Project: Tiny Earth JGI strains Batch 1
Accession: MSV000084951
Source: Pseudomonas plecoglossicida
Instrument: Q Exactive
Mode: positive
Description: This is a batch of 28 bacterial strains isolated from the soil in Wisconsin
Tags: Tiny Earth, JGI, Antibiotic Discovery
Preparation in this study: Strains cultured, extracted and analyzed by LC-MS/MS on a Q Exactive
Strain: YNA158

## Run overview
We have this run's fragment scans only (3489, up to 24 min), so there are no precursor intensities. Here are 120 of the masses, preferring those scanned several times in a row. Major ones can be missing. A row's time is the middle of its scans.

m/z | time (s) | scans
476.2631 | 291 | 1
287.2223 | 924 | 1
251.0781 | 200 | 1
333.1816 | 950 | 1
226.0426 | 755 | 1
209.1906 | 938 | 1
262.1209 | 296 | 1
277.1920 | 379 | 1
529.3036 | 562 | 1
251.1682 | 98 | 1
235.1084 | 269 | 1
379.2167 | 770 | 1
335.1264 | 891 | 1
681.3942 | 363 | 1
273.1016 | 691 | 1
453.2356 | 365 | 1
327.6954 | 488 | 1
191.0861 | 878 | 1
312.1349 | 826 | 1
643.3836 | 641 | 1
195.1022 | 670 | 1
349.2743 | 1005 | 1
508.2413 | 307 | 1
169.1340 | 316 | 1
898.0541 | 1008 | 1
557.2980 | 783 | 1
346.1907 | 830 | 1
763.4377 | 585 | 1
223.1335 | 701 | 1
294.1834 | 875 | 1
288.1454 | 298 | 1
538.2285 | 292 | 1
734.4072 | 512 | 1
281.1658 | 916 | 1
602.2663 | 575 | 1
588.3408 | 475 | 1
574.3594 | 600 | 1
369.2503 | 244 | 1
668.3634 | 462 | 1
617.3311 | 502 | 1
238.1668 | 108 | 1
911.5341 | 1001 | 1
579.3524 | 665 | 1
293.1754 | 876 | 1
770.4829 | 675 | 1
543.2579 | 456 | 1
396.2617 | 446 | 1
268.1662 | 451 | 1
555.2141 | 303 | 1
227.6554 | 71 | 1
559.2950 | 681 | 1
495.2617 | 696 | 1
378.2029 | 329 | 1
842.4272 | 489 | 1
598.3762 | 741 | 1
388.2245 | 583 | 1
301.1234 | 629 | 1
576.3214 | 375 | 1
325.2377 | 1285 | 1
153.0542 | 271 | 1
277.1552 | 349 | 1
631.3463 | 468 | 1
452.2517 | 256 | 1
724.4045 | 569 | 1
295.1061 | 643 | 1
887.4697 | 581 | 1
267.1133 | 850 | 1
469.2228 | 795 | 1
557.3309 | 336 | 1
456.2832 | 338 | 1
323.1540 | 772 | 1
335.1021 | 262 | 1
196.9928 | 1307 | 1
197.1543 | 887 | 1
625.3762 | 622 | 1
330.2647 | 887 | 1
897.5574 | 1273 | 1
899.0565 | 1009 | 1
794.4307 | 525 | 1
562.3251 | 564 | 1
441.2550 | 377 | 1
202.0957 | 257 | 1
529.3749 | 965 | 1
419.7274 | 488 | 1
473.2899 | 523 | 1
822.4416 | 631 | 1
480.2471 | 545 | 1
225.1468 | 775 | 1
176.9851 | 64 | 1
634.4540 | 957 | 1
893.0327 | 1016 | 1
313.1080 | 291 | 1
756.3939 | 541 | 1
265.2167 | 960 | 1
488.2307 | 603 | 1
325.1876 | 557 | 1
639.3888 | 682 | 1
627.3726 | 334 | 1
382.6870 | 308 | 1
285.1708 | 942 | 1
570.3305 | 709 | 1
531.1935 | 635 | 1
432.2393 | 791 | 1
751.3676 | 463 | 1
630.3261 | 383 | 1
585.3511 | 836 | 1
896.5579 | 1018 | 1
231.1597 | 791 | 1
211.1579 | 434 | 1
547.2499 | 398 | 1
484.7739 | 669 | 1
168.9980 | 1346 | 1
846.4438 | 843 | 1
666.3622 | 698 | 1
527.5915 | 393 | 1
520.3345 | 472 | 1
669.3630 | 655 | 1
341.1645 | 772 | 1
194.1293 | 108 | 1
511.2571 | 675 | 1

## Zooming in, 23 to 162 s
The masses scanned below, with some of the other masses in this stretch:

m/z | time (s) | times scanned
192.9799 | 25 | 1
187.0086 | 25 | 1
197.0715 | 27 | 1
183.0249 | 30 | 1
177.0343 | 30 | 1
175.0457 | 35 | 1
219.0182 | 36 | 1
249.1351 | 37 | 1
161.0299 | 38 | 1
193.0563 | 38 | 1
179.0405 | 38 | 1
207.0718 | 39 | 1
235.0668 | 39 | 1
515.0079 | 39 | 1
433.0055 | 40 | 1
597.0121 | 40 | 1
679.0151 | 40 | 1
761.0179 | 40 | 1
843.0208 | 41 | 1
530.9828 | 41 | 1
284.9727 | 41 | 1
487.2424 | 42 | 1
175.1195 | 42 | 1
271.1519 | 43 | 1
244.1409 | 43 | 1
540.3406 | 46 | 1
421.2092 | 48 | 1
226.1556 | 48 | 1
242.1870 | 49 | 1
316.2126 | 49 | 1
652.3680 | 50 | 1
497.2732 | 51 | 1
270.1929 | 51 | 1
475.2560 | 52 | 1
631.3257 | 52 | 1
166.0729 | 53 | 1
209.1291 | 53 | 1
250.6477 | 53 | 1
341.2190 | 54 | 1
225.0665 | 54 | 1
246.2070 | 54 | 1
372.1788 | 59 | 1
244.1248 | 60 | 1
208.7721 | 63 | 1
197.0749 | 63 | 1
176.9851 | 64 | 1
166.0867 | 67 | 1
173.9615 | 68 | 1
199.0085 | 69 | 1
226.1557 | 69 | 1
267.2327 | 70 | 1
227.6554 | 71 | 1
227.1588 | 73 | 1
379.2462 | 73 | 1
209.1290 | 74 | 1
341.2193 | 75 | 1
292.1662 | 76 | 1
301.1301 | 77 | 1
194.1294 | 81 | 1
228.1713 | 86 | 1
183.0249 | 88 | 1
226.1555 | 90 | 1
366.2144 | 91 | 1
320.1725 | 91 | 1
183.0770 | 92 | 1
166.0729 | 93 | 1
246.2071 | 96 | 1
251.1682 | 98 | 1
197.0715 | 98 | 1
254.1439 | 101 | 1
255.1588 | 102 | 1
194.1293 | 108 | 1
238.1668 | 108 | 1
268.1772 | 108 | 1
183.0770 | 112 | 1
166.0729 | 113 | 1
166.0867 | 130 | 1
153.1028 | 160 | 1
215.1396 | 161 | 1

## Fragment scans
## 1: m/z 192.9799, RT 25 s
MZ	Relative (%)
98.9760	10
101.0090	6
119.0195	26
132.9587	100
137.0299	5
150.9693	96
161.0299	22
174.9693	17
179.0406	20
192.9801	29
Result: Reads as iron adduct ion (FeC4H9O5+).

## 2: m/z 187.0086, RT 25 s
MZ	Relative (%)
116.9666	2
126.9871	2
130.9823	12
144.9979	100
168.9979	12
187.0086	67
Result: Reads as inorganic or metal-containing ion. A better scan would help confirm this.

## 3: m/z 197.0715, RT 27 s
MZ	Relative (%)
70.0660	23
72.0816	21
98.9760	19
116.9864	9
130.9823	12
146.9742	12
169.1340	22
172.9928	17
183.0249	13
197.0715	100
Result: Unassigned.

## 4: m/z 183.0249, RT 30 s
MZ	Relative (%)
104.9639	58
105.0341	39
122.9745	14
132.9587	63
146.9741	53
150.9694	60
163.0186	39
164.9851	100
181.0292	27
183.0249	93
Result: Precursor loses HF to 163.0186.

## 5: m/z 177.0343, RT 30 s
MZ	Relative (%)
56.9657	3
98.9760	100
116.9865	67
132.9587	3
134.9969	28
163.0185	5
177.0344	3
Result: Reads as calcium adduct ion (CaC7H9N2O+).

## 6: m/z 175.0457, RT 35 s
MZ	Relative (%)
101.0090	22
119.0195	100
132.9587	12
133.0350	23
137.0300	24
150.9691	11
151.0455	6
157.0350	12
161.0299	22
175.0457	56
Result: Reads as inorganic or metal-containing ion. A better scan would help confirm this.

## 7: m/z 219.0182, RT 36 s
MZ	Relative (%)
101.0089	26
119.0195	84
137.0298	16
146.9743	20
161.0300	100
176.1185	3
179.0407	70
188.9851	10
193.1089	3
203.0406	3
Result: Reads as inorganic or metal-containing ion. A better scan would help confirm this.

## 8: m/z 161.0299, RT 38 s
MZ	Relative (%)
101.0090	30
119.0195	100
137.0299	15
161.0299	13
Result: Reads as magnesium adduct ion (MgC4H9O5+).

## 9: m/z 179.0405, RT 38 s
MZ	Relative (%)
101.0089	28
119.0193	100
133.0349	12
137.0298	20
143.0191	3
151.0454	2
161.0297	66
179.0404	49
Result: Precursor loses H2O to 161.0297, C2H2O to 137.0298, CH2O2 to 133.0349, C2H4O2 to 119.0193.

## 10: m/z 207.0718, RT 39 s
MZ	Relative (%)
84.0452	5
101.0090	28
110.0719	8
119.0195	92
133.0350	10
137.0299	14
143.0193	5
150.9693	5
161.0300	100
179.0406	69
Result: Precursor loses C2H4 to 179.0406, C2H6O to 161.0300.

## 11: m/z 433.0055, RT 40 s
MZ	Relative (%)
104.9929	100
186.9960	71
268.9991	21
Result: Reads as salt cluster ion (C10H15O10Na6+).

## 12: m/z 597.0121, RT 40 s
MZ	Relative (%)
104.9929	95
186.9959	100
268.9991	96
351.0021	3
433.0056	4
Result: Reads as salt cluster ion (C14H21O14Na8+).

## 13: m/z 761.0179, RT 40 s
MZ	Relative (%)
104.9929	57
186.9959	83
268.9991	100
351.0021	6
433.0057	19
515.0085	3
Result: Reads as salt cluster ion (C18H27O18Na10+).

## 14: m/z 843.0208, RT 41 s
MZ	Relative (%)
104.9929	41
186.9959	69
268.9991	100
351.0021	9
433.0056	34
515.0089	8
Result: Reads as salt cluster ion (C20H30O20Na11+).

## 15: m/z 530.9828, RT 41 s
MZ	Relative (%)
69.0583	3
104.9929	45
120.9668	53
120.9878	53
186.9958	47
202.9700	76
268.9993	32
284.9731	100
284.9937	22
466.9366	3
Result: Reads as inorganic or metal-containing ion.

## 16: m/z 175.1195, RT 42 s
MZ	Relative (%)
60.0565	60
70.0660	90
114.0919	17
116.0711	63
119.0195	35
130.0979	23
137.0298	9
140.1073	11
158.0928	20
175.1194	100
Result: Likely Arginine, NC(N)=NCCCC(N)C(=O)O (C6H14N4O2, [M+H]+). Class: Carboxylic acids and derivatives.
Chance of each structure for C6H14N4O2 [M+H]+: Arginine, NC(N)=NCCCC(N)C(=O)O: 0.81; not listed: 0.19
Fragment ions: 70.0660 C4H8N+; 116.0711 C5H10NO2+ (piece *CCCC(N)C(=O)O); 130.0979 C5H12N3O+ loss of CH3NO; 158.0928 C6H12N3O2+ loss of NH3; 175.1194 precursor

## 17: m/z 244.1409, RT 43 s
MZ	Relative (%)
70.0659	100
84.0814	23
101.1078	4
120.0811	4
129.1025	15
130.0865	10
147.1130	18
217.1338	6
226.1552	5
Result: Best ion formula, uncertain: C9H18N5O3+. May be an in-source fragment.
Fragment ions: 70.0659 C4H8N+; 84.0814 C5H10N+; 101.1078 C5H13N2+; 129.1025 C6H13N2O+; 130.0865 C6H12NO2+; 147.1130 C6H15N2O2+ loss of C3H3N3O

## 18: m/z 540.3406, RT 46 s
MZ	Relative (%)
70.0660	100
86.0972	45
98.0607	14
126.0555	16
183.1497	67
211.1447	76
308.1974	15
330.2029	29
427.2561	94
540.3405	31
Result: Likely formula C26H45N5O7 ([M+H]+, ion C26H46N5O7+). Class: Polypeptides.
Fragment ions: 70.0660 C4H8N+; 86.0972 C5H12N+; 98.0607 C5H8NO+; 126.0555 C6H8NO2+; 183.1497 C10H19N2O+; 211.1447 C11H19N2O2+; 308.1974 C16H26N3O3+; 330.2029 C15H28N3O5+; 427.2561 C20H35N4O6+; 540.3405 precursor

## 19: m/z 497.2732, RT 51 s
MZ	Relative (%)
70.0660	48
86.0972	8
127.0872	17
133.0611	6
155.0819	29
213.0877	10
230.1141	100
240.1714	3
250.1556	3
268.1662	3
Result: [M+H]+ of C22H36N6O7; a weak lead is CCC(C)C(NC(=O)C1CCCN1C(=O)CN)C(=O)N1CCCC1C(=O)NC(CC(N)=O)C(=O)O or something close to it. Class: Polypeptides.
Chance of each structure for C22H36N6O7 [M+H]+: CCC(C)C(NC(=O)C1CCCN1C(=O)CN)C(=O)N1CCCC1C(=O)NC(CC(N)=O)C(=O)O: 0.20; CC(C)CC(NC(=O)C1CCCN1C(=O)CN)C(=O)N1CCCC1C(=O)NC(CC(N)=O)C(=O)O (in silico): 0.06; not listed: 0.74
Fragment ions: 70.0660 C4H8N+; 86.0972 C5H12N+; 127.0872 C6H11N2O+; 133.0611 C4H9N2O3+; 155.0819 C7H11N2O2+; 213.0877 C9H13N2O4+; 230.1141 C9H16N3O4+

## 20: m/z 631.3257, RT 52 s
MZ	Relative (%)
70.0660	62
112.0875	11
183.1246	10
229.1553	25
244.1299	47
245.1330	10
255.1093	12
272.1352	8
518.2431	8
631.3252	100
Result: Small ions: 112.0875 C5H10N3+.

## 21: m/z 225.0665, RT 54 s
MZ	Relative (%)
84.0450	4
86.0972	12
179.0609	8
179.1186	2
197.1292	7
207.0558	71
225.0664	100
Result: C13H8N2O2, seen as [M+H]+; assigned to phenazine-1-carboxylic acid, O=C(O)c1cccc2nc3ccccc3nc12. Class: Diazanaphthalenes.
Chance of each structure for C13H8N2O2 [M+H]+: phenazine-1-carboxylic acid, O=C(O)c1cccc2nc3ccccc3nc12: 0.96; not listed: 0.04
Fragment ions: 179.0609 C12H7N2+ loss of CH2O2; 207.0558 C13H7N2O+ loss of H2O; 225.0664 precursor

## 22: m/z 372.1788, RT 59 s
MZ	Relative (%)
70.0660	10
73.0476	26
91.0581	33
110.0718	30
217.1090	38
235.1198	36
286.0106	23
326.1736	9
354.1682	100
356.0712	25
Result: Best ion formula, uncertain: C17H22N7O3+. This ion alone may not settle the call.
Fragment ions: 70.0660 C4H8N+; 110.0718 C5H8N3+; 217.1090 C11H13N4O+; 235.1198 C11H15N4O2+; 326.1736 C16H20N7O+ loss of CH2O2; 354.1682 C17H20N7O2+ loss of H2O

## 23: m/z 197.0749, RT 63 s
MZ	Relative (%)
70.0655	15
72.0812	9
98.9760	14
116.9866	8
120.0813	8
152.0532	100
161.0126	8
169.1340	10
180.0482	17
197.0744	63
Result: Likely formula C9H12N2OS ([M+H]+, ion C9H13N2OS+).
Chance of each structure for C9H12N2OS [M+H]+: 2-amino-4,5,6,7-tetrahydro-1-benzothiophene-3-carboxamide, NC(=O)c1c(N)sc2c1CCCC2: 0.14; 2-amino-2,3,6,7-tetrahydro-1-benzothiophene-3-carboxamide, NC(=O)C1C2=C(CCC=C2)SC1N: 0.03; not listed: 0.83
Fragment ions: 70.0655 C4H8N+; 72.0812 C4H10N+; 120.0813 C8H10N+ loss of CH3NOS; 152.0532 C8H10NS+ loss of CH3NO; 180.0482 C9H10NOS+ loss of NH3; 197.0744 precursor

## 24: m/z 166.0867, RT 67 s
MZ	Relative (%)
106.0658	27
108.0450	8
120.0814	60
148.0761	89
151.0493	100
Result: Likely formula C9H11NO2 ([M+H]+, ion C9H12NO2+).
Fragment ions: 106.0658 C7H8N+ loss of C2H4O2; 108.0450 C6H6NO+ loss of C3H6O; 120.0814 C8H10N+ loss of CH2O2; 148.0761 C9H10NO+ loss of H2O

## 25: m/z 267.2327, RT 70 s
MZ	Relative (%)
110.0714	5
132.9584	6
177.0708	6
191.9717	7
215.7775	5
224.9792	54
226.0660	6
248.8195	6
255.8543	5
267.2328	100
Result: Best ion formula, uncertain: C17H31O2+.

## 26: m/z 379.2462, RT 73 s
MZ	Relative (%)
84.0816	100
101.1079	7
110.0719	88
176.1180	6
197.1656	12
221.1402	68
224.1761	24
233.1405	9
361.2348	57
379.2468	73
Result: Best ion formula, uncertain: C18H31N6O3+.
Fragment ions: 84.0816 C5H10N+; 101.1079 C5H13N2+; 110.0719 C5H8N3+; 176.1180 C10H14N3+; 197.1656 C11H21N2O+; 224.1761 C12H22N3O+; 233.1405 C12H17N4O+; 379.2468 precursor

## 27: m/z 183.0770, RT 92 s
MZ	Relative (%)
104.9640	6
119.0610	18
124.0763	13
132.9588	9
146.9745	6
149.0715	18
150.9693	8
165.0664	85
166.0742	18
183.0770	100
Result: Likely formula C8H10N2O3 ([M+H]+, ion C8H11N2O3+).
Fragment ions: 119.0610 C7H7N2+ loss of CH2O2 + H2O; 124.0763 C7H10NO+ loss of CHNO2; 165.0664 C8H9N2O2+ loss of H2O; 166.0742 C8H10N2O2+•; 183.0770 precursor

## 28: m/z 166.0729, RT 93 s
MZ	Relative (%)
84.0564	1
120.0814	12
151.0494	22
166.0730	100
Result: Likely formula C6H7N5O ([M+H]+, ion C6H8N5O+).
Chance of each structure for C6H7N5O [M+H]+: O6-MeG, COc1nc(N)nc2nc[nH]c12: 0.34; not listed: 0.66
Fragment ions: 151.0494 C5H5N5O+•; 166.0730 precursor

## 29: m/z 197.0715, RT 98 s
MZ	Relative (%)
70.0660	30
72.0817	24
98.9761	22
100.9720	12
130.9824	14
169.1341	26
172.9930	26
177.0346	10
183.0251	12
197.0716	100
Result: Not annotated.

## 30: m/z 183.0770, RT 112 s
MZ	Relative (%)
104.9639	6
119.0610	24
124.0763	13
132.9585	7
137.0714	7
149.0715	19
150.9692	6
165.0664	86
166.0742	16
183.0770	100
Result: Likely formula C8H10N2O3 ([M+H]+, ion C8H11N2O3+).
Fragment ions: 119.0610 C7H7N2+ loss of CH2O2 + H2O; 124.0763 C7H10NO+ loss of CHNO2; 137.0714 C7H9N2O+ loss of CH2O2; 165.0664 C8H9N2O2+ loss of H2O; 166.0742 C8H10N2O2+•; 183.0770 precursor

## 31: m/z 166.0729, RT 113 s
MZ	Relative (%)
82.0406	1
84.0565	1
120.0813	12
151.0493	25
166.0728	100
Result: Likely formula C6H7N5O ([M+H]+, ion C6H8N5O+).
Fragment ions: 151.0493 C5H5N5O+•; 166.0728 precursor

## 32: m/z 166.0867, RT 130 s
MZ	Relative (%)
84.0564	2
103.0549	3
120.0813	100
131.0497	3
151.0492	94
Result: Composition C9H12NO2+; not identified further.
Fragment ions: 120.0813 C8H10N+ loss of CH2O2

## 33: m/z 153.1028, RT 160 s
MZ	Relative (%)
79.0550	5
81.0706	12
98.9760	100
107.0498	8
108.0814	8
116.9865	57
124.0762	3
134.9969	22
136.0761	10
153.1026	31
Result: Likely formula C8H12N2O ([M+H]+, ion C8H13N2O+). Some main peaks are unassigned, so the spectrum may be mixed.

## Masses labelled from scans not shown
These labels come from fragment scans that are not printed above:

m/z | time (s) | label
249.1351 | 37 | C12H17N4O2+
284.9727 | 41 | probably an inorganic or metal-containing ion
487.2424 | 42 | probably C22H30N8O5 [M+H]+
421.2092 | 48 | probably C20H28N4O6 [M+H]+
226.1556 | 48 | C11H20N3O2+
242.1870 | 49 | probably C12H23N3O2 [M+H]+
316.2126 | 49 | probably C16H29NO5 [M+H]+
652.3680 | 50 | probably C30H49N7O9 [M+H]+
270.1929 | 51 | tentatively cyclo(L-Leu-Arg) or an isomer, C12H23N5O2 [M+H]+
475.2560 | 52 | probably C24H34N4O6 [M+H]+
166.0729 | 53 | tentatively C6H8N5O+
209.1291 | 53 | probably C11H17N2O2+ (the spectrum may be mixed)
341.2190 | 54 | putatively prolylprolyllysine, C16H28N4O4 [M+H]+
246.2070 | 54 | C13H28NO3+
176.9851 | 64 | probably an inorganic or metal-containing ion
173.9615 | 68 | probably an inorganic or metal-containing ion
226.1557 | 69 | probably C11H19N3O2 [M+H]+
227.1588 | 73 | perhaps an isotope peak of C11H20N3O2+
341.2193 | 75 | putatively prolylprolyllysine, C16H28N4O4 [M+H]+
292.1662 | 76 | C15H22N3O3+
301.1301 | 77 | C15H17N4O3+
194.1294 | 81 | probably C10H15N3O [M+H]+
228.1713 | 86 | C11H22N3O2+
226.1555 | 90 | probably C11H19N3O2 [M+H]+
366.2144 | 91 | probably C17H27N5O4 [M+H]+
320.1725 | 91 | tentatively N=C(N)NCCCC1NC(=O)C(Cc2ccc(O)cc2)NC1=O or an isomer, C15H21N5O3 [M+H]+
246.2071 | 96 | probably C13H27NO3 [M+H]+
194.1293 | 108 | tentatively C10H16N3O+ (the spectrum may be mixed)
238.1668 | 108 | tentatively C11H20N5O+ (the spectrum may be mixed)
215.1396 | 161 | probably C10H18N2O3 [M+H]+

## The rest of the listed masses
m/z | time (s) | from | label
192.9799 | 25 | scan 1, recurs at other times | probably an iron adduct ion (perhaps background, or a peak's tail)
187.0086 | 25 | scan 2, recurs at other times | probably an inorganic or metal-containing ion (perhaps background, or a peak's tail)
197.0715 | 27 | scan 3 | unknown
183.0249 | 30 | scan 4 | unknown
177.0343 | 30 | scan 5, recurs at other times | probably a calcium adduct ion (perhaps background, or a peak's tail)
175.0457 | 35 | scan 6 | probably an inorganic or metal-containing ion
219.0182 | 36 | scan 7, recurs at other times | probably an inorganic or metal-containing ion (perhaps background, or a peak's tail)
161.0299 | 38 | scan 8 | probably a magnesium adduct ion
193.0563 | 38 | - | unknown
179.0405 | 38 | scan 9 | unknown
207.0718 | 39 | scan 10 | unknown
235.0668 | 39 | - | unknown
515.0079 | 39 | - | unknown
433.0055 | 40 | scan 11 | probably a salt cluster ion
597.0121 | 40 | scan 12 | probably a salt cluster ion
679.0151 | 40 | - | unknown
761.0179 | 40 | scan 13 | probably a salt cluster ion
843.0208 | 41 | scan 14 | probably a salt cluster ion
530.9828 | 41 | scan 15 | probably an inorganic or metal-containing ion
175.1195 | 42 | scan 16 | likely Arginine, C6H14N4O2 [M+H]+
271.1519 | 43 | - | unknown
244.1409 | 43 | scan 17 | tentatively C9H18N5O3+
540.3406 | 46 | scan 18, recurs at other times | probably C26H45N5O7 [M+H]+ (perhaps background, or a peak's tail)
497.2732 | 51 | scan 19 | tentatively CCC(C)C(NC(=O)C1CCCN1C(=O)CN)C(=O)N1CCCC1C(=O)NC(CC(N)=O)C(=O)O or an isomer, C22H36N6O7 [M+H]+
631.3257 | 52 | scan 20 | unknown
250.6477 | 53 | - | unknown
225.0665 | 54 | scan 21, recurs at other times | phenazine-1-carboxylic acid, C13H8N2O2 [M+H]+ (perhaps background, or a peak's tail)
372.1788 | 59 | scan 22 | tentatively C17H22N7O3+
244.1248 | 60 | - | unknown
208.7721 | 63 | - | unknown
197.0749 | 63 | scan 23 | probably C9H12N2OS [M+H]+
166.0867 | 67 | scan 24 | probably C9H11NO2 [M+H]+
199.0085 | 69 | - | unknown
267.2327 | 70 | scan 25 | tentatively C17H31O2+
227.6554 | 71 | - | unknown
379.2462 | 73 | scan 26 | tentatively C18H31N6O3+
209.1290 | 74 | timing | probably [M+H-NH3]+ of the molecule that gives 226.1557 (C11H19N3O2)
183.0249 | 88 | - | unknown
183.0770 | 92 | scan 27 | probably C8H10N2O3 [M+H]+
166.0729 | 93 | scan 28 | probably C6H7N5O [M+H]+
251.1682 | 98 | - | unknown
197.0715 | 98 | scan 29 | unknown
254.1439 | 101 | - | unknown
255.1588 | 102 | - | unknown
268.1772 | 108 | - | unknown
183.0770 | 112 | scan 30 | probably C8H10N2O3 [M+H]+
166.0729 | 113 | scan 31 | probably C6H7N5O [M+H]+
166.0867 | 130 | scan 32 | C9H12NO2+
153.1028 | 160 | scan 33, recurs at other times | probably C8H12N2O [M+H]+ (the spectrum may be mixed) (perhaps background, or a peak's tail)

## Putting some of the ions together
- At 69 s, 2 masses probably come from one molecule, C11H19N3O2: 226.1557 [M+H]+ and 209.1290 [M+H-NH3]+.